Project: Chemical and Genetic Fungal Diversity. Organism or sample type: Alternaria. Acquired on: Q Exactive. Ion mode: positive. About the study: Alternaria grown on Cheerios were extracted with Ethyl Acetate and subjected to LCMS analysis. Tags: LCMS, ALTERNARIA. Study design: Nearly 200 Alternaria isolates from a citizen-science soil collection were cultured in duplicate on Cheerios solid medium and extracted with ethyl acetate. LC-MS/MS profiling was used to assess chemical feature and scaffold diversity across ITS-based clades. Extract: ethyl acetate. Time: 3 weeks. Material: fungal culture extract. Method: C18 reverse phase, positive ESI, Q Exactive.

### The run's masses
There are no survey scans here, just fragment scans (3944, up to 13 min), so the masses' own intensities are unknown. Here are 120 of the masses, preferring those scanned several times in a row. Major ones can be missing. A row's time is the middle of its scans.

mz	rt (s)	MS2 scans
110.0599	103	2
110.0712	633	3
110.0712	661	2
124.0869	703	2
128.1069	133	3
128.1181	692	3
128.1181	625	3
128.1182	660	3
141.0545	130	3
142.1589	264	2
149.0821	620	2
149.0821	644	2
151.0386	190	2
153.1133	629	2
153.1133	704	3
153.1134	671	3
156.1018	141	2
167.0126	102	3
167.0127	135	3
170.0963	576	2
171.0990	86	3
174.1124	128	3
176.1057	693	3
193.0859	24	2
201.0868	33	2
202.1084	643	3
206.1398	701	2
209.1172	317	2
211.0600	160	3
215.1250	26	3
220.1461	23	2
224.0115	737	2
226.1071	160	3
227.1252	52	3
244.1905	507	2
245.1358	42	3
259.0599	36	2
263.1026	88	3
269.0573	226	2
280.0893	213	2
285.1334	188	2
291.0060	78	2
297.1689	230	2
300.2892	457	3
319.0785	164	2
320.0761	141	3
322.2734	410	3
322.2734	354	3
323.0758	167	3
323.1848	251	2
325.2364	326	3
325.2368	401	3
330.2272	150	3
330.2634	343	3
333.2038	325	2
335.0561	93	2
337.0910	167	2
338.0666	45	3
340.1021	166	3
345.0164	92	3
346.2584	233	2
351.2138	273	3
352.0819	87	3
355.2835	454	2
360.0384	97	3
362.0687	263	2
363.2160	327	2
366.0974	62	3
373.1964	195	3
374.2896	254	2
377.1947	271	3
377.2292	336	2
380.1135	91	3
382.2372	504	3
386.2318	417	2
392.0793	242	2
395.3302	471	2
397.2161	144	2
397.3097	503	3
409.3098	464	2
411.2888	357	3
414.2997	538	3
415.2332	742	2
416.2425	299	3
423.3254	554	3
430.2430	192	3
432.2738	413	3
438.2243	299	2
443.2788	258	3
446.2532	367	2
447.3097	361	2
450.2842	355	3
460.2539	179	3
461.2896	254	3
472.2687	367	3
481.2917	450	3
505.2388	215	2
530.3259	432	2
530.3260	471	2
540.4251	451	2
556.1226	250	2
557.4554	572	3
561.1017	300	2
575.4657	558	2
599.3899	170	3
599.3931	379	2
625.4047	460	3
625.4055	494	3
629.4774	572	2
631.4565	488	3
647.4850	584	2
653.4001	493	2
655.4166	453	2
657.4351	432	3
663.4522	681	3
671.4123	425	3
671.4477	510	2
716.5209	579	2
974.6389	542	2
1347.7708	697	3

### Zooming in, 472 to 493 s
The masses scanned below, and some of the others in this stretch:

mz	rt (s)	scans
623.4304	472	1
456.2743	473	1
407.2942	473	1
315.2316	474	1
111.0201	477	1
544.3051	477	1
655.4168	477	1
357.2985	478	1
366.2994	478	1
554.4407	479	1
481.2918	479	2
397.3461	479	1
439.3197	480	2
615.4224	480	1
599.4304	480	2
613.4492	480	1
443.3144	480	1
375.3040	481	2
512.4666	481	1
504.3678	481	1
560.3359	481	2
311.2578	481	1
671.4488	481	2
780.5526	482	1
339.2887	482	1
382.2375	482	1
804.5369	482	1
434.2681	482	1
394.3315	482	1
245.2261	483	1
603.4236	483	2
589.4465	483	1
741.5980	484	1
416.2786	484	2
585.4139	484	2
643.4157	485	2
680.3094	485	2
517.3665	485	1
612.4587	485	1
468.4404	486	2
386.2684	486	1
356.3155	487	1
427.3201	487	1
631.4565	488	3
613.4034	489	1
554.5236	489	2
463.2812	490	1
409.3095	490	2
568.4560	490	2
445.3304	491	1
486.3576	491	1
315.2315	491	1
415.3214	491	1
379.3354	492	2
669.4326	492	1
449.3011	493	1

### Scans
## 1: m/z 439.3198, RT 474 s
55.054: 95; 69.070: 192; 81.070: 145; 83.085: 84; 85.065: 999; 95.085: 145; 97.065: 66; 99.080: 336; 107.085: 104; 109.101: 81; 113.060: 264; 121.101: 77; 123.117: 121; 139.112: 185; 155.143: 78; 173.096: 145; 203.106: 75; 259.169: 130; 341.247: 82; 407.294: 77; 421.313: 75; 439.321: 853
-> Composition C29H43O3+; not identified further. Confidence 0.99.
Annotated peaks:
439.321 C29H43O3+ precursor
407.294 C28H39O2+
341.247 C23H33O2+
259.169 C17H23O2+
203.106 C13H15O2+
173.096 C12H13O+
155.143 C10H19O+
139.112 C9H15O+
123.117 C9H15+
113.060 C6H9O2+
109.101 C8H13+
107.085 C8H11+
99.080 C6H11O+
97.065 C6H9O+
95.085 C7H11+
85.065 C5H9O+
83.085 C6H11+
81.070 C6H9+
69.070 C5H9+
55.054 C4H7+

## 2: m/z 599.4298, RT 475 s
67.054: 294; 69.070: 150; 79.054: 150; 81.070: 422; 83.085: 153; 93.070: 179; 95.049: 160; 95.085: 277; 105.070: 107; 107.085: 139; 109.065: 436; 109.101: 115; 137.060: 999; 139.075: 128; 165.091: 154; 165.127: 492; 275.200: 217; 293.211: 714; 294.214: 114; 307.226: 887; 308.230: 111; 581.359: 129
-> Formula candidates: C37H59O6+, score 0.88. Under C37H59O6+: fragment formulas: 307.226 C19H31O3+, 293.211 C18H29O3+, 275.200 C18H27O2+, 165.127 C11H17O+, 165.091 C10H13O2+, 139.075 C8H11O2+, 137.060 C8H9O2+, 109.101 C8H13+, 109.065 C7H9O+, 107.085 C8H11+, 105.070 C8H9+, 95.085 C7H11+, 95.049 C6H7O+, 93.070 C7H9+, 83.085 C6H11+, 81.070 C6H9+, 79.054 C6H7+, 69.070 C5H9+, 67.054 C5H7+.

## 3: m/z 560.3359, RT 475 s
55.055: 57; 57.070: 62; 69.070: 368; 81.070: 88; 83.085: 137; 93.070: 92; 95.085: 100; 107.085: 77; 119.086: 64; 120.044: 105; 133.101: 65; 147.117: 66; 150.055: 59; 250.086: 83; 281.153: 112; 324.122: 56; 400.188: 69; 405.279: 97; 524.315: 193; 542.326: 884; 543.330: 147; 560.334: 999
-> Composition C35H46NO5+; not identified further. Confidence 0.99.
Annotated peaks:
560.334 C35H46NO5+ precursor
542.326 C35H44NO4+
524.315 C35H42NO3+
405.279 C28H37O2+
324.122 C19H18NO4+
281.153 C19H21O2+
250.086 C16H12NO2+
150.055 C8H8NO2+
147.117 C11H15+
133.101 C10H13+
120.044 C7H6NO+
119.086 C9H11+
107.085 C8H11+
95.085 C7H11+
93.070 C7H9+
83.085 C6H11+
81.070 C6H9+
69.070 C5H9+
57.070 C4H9+
55.055 C4H7+

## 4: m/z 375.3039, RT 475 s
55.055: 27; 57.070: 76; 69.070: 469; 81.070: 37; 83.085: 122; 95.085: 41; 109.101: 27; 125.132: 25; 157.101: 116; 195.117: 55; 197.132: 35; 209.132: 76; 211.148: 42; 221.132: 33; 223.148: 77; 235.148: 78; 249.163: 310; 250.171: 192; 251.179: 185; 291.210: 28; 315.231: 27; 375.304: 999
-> Composition C28H39+; not identified further. Confidence 1.00.
Annotated peaks:
375.304 C28H39+ precursor
291.210 C22H27+
251.179 C19H23+
250.171 C19H22+•
249.163 C19H21+
235.148 C18H19+
223.148 C17H19+
221.132 C17H17+
211.148 C16H19+
209.132 C16H17+
197.132 C15H17+
195.117 C15H15+
157.101 C12H13+
125.132 C9H17+
109.101 C8H13+
95.085 C7H11+
83.085 C6H11+
81.070 C6H9+
69.070 C5H9+
57.070 C4H9+
55.055 C4H7+

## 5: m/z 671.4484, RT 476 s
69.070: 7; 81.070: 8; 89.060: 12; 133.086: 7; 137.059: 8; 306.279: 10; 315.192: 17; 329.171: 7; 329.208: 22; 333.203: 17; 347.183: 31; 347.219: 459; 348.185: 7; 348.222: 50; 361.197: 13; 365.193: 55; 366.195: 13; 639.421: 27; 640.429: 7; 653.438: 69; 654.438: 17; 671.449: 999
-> Composition C38H64NaO8+; not identified further. Confidence 0.94.
Annotated peaks:
671.449 C38H64NaO8+ precursor
653.438 C38H62NaO7+
639.421 C37H60NaO7+
365.193 C18H30NaO6+
347.219 C19H32NaO4+
347.183 C18H28NaO5+
329.208 C19H30NaO3+

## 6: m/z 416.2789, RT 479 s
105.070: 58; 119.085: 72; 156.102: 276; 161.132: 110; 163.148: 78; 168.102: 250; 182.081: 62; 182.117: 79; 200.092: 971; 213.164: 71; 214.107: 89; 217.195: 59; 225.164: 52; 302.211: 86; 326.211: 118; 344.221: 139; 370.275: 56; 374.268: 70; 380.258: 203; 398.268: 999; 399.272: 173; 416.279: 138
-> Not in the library, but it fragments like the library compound (CCC(C)c1c(O)c(C(=O)C2C3C(C)CC(C)CC3C=CC2C2(C)OC2C)c(O)n1C) offset by -14.0157 = -CH2. Ion C25H38NO4+, neutral C25H37NO4. Likely change: one CH2 fewer (demethylated form or lower homolog). The link is tentative.
Annotated peaks:
416.279 C25H38NO4+ precursor
398.268 C25H36NO3+
380.258 C25H34NO2+
374.268 C23H36NO3+
370.275 C24H36NO2+
344.221 C21H30NO3+
326.211 C21H28NO2+
302.211 C19H28NO2+
225.164 C17H21+
217.195 C16H25+
214.107 C10H16NO4+
213.164 C16H21+
200.092 C9H14NO4+
182.117 C10H16NO2+
182.081 C9H12NO3+
168.102 C9H14NO2+
163.148 C12H19+
161.132 C12H17+
156.102 C8H14NO2+
119.085 C9H11+
105.070 C8H9+

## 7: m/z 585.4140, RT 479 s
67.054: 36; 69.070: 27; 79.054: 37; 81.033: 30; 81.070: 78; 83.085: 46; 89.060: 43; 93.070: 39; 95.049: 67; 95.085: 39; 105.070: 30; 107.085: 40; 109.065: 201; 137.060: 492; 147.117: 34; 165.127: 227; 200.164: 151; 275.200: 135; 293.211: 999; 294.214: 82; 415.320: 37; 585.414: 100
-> Composition C36H57O6+; not identified further. Confidence 0.96.
Annotated peaks:
585.414 C36H57O6+ precursor
293.211 C18H29O3+
275.200 C18H27O2+
165.127 C11H17O+
137.060 C8H9O2+
109.065 C7H9O+
95.049 C6H7O+
83.085 C6H11+
81.070 C6H9+

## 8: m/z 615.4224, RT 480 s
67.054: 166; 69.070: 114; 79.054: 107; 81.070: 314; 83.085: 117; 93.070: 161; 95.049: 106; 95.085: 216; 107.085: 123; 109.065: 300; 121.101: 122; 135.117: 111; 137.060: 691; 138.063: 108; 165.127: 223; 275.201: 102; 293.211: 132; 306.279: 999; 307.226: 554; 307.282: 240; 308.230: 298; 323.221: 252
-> Composition C37H59O7+; not identified further. Confidence 0.93.
Annotated peaks:
323.221 C19H31O4+
307.226 C19H31O3+
293.211 C18H29O3+
275.201 C18H27O2+
165.127 C11H17O+
137.060 C8H9O2+
135.117 C10H15+
109.065 C7H9O+
107.085 C8H11+
95.085 C7H11+
95.049 C6H7O+
93.070 C7H9+
83.085 C6H11+
81.070 C6H9+
79.054 C6H7+
69.070 C5H9+
67.054 C5H7+

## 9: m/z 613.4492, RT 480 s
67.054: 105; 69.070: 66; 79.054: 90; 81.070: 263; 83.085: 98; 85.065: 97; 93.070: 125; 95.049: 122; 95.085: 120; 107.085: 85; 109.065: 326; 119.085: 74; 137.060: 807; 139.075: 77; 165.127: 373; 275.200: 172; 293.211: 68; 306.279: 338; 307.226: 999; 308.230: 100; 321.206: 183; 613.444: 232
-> Possibly a dimer of the ion at 307.226. By mass alone: 165.127 C11H17O+, 139.075 C8H11O2+, 137.060 C8H9O2+, 119.085 C9H11+, 109.065 C7H9O+, 107.085 C8H11+, 95.085 C7H11+, 95.049 C6H7O+, 93.070 C7H9+, 85.065 C5H9O+, 83.085 C6H11+, 81.070 C6H9+, 79.054 C6H7+, 69.070 C5H9+, 67.054 C5H7+.

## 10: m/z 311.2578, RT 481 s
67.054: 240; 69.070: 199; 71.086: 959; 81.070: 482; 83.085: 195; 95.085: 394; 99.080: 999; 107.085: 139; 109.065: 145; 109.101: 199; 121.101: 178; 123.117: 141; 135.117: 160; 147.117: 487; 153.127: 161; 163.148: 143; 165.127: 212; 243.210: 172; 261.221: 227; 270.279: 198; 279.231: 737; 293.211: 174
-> Tentatively the lipid FA 18:2;O methyl ester (C19H34O3, [M+H]+). Confidence 0.65.
Annotated peaks:
279.231 C18H31O2+
261.221 C18H29O+
243.210 C18H27+
165.127 C11H17O+
163.148 C12H19+
153.127 C10H17O+
147.117 C11H15+
135.117 C10H15+
123.117 C9H15+
109.101 C8H13+
109.065 C7H9O+
107.085 C8H11+
99.080 C6H11O+
95.085 C7H11+
83.085 C6H11+
81.070 C6H9+
71.086 C5H11+
69.070 C5H9+
67.054 C5H7+

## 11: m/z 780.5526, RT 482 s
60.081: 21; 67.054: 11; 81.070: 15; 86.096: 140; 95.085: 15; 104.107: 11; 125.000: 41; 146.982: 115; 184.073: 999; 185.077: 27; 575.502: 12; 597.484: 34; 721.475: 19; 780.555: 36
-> Likely the lipid PC 36:5 (C44H78NO8P, [M+H]+). Confidence 0.82.
Annotated peaks:
780.555 C44H79NO8P+ precursor
184.073 C5H15NO4P+
125.000 C2H6O4P+
86.096 C5H12N+

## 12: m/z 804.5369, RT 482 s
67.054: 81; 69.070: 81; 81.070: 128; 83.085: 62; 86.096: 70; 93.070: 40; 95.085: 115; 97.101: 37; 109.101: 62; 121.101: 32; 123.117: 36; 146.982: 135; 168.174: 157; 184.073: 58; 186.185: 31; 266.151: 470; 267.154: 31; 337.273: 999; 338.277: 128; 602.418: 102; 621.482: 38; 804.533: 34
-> By mass alone: 168.174 C11H22N+, 109.101 C8H13+, 95.085 C7H11+, 86.096 C5H12N+, 83.085 C6H11+, 81.070 C6H9+, 69.070 C5H9+, 67.054 C5H7+.

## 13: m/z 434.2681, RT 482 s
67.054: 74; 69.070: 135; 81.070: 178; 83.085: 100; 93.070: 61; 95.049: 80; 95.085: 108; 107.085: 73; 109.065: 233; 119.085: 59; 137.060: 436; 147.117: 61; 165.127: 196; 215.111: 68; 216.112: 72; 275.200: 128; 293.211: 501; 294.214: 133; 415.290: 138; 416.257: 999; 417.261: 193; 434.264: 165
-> Ion formula probably C28H36NO3+. Confidence 0.83.
Annotated peaks:
434.264 C28H36NO3+ precursor
416.257 C28H34NO2+
293.211 C18H29O3+
275.200 C18H27O2+
165.127 C11H17O+
147.117 C11H15+
137.060 C8H9O2+
119.085 C9H11+
109.065 C7H9O+
107.085 C8H11+
95.085 C7H11+
95.049 C6H7O+
93.070 C7H9+
83.085 C6H11+
81.070 C6H9+
69.070 C5H9+
67.054 C5H7+

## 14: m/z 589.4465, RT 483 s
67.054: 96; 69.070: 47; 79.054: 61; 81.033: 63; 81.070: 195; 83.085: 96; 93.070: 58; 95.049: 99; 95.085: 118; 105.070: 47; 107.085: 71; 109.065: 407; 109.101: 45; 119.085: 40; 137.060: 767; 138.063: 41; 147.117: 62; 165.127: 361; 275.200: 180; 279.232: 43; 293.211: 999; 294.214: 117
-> Ion formula probably C36H61O6+. Confidence 0.76.
Annotated peaks:
293.211 C18H29O3+
279.232 C18H31O2+
275.200 C18H27O2+
165.127 C11H17O+
147.117 C11H15+
137.060 C8H9O2+
119.085 C9H11+
109.101 C8H13+
109.065 C7H9O+
107.085 C8H11+
105.070 C8H9+
95.085 C7H11+
95.049 C6H7O+
93.070 C7H9+
83.085 C6H11+
81.070 C6H9+
81.033 C5H5O+
79.054 C6H7+
69.070 C5H9+
67.054 C5H7+

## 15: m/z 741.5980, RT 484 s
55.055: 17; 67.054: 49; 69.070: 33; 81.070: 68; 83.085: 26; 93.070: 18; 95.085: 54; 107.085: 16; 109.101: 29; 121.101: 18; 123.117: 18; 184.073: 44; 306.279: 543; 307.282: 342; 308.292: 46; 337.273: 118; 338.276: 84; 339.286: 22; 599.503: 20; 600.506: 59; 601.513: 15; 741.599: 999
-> By mass alone: 109.101 C8H13+, 95.085 C7H11+, 81.070 C6H9+, 69.070 C5H9+, 67.054 C5H7+.

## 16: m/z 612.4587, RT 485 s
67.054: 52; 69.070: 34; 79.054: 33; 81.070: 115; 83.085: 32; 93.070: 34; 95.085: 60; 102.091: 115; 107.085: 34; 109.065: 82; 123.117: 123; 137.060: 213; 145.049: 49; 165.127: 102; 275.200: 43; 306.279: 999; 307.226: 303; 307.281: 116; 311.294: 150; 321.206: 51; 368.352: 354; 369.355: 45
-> Formula candidates: C33H62N3O7+, score 0.13. By mass alone: 165.127 C11H17O+, 123.117 C9H15+, 109.065 C7H9O+, 102.091 C5H12NO+, 95.085 C7H11+, 81.070 C6H9+, 67.054 C5H7+.

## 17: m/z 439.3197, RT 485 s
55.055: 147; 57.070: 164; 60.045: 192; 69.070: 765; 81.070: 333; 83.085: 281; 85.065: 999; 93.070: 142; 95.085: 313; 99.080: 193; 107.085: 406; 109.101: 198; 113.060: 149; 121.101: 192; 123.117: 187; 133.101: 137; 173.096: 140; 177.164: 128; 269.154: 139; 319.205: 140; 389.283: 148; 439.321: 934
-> Ion formula probably C29H43O3+. Confidence 0.81.
Annotated peaks:
439.321 C29H43O3+ precursor
389.283 C28H37O+
269.154 C18H21O2+
177.164 C13H21+
173.096 C12H13O+
133.101 C10H13+
123.117 C9H15+
113.060 C6H9O2+
109.101 C8H13+
107.085 C8H11+
99.080 C6H11O+
95.085 C7H11+
93.070 C7H9+
85.065 C5H9O+
83.085 C6H11+
81.070 C6H9+
69.070 C5H9+
57.070 C4H9+
55.055 C4H7+

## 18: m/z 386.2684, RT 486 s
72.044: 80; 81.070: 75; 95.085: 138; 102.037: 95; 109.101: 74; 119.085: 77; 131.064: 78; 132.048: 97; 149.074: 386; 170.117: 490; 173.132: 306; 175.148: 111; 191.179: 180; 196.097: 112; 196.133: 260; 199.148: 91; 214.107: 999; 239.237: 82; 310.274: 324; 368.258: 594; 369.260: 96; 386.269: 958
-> Likely formula C24H35NO3 ([M+H]+, ion C24H36NO3+). Confidence 0.78.
Annotated peaks:
386.269 C24H36NO3+ precursor
368.258 C24H34NO2+
239.237 C16H31O+
199.148 C15H19+
196.133 C11H18NO2+
196.097 C10H14NO3+
191.179 C14H23+
175.148 C13H19+
173.132 C13H17+
170.117 C9H16NO2+
119.085 C9H11+
109.101 C8H13+
95.085 C7H11+
81.070 C6H9+
72.044 C3H6NO+

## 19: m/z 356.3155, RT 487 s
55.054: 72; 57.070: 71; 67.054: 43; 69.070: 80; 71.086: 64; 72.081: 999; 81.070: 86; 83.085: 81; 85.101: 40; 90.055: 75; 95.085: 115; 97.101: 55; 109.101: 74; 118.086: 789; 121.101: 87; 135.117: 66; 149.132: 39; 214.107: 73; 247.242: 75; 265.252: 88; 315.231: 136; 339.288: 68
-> Likely formula C21H41NO3 ([M+H]+, ion C21H42NO3+). Confidence 0.99. Likely class: Carboxylic acids and derivatives.
Annotated peaks:
339.288 C21H39O3+
265.252 C18H33O+
247.242 C18H31+
135.117 C10H15+
118.086 C5H12NO2+
109.101 C8H13+
97.101 C7H13+
95.085 C7H11+
90.055 C3H8NO2+
83.085 C6H11+
81.070 C6H9+
72.081 C4H10N+
71.086 C5H11+
69.070 C5H9+
67.054 C5H7+
57.070 C4H9+
55.054 C4H7+

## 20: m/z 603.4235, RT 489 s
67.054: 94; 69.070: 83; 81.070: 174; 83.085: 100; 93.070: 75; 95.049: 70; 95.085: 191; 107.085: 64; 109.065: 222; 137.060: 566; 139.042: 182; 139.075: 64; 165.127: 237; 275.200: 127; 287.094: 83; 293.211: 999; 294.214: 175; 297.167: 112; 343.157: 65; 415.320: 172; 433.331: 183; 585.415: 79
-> Ion formula probably C36H59O7+. Confidence 0.77.
Annotated peaks:
585.415 C36H57O6+
433.331 C27H45O4+
415.320 C27H43O3+
293.211 C18H29O3+
275.200 C18H27O2+
165.127 C11H17O+
139.075 C8H11O2+
137.060 C8H9O2+
109.065 C7H9O+
107.085 C8H11+
95.085 C7H11+
95.049 C6H7O+
93.070 C7H9+
83.085 C6H11+
81.070 C6H9+
69.070 C5H9+
67.054 C5H7+

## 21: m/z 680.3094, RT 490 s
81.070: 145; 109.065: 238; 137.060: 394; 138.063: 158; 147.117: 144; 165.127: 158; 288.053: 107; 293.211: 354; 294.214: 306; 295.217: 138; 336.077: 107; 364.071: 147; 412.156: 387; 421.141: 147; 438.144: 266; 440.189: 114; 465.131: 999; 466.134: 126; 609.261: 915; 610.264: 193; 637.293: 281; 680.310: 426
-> By mass alone: 165.127 C11H17O+, 147.117 C11H15+, 137.060 C8H9O2+, 109.065 C7H9O+, 81.070 C6H9+.

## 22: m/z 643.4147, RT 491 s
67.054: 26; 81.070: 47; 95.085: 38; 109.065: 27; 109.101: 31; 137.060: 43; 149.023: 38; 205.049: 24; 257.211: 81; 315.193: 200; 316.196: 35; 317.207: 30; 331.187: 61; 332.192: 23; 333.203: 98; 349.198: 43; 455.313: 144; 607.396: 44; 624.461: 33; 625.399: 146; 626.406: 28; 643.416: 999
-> By mass alone: 137.060 C8H9O2+, 109.101 C8H13+, 109.065 C7H9O+, 95.085 C7H11+, 81.070 C6H9+, 67.054 C5H7+.

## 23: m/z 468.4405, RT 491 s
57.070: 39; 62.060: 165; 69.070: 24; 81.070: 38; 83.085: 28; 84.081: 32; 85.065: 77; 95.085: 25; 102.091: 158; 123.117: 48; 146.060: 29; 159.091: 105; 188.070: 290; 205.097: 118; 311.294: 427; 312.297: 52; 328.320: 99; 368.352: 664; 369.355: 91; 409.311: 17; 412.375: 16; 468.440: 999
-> Tentatively CCCCCCCCCCCCCCCCCC(=O)OCCN1C(C)(C)CC(O)CC1(C)C or a related isomer (C29H57NO3, [M+H]+). Confidence 0.69. Likely class: Fatty Acyls.
Annotated peaks:
468.440 C29H58NO3+ precursor
368.352 C23H46NO2+
328.320 C20H42NO2+
311.294 C20H39O2+
123.117 C9H15+
102.091 C5H12NO+
85.065 C5H9O+
84.081 C5H10N+
83.085 C6H11+
81.070 C6H9+
62.060 C2H8NO+
57.070 C4H9+

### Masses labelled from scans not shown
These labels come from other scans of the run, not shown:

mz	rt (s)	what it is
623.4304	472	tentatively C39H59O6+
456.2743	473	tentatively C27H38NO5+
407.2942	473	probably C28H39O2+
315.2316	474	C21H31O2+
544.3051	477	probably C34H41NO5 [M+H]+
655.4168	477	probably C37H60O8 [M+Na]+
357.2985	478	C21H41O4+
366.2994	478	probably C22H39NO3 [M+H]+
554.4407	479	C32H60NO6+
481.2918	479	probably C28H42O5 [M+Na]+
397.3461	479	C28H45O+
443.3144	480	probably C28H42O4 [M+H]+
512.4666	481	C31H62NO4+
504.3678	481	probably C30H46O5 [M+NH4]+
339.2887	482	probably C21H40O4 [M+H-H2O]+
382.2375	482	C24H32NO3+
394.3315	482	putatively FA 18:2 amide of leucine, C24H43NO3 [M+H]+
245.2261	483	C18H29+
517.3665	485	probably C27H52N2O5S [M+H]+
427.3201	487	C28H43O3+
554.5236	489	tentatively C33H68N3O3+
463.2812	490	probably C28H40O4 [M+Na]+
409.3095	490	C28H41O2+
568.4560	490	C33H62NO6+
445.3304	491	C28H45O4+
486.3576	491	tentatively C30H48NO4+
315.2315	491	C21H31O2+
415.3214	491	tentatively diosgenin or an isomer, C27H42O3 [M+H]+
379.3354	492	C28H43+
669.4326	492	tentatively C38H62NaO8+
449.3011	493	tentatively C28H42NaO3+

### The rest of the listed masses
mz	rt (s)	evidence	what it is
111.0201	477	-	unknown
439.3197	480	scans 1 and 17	C29H43O3+
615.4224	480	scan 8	C37H59O7+
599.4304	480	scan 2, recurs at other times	unknown (perhaps background, or a peak's tail)
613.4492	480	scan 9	unknown
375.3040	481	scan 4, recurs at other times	C28H39+ (perhaps background, or a peak's tail)
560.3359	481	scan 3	C35H46NO5+
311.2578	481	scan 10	tentatively FA 18:2;O methyl ester, C19H34O3 [M+H]+
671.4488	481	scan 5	C38H64NaO8+
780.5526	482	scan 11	likely PC 36:5, C44H78NO8P [M+H]+
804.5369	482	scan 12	unknown
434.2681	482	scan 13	tentatively C28H36NO3+
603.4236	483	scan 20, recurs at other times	tentatively C36H59O7+ (perhaps background, or a peak's tail)
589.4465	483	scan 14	tentatively C36H61O6+
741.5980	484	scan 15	unknown
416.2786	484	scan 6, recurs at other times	C25H38NO4+ (perhaps background, or a peak's tail)
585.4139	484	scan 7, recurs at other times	C36H57O6+ (perhaps background, or a peak's tail)
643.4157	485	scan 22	unknown
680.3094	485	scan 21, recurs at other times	unknown (perhaps background, or a peak's tail)
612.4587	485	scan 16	unknown
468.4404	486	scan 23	tentatively CCCCCCCCCCCCCCCCCC(=O)OCCN1C(C)(C)CC(O)CC1(C)C or an isomer, C29H57NO3 [M+H]+, usually a lab contaminant
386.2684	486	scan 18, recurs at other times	probably C24H35NO3 [M+H]+ (perhaps background, or a peak's tail)
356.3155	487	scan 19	probably C21H41NO3 [M+H]+
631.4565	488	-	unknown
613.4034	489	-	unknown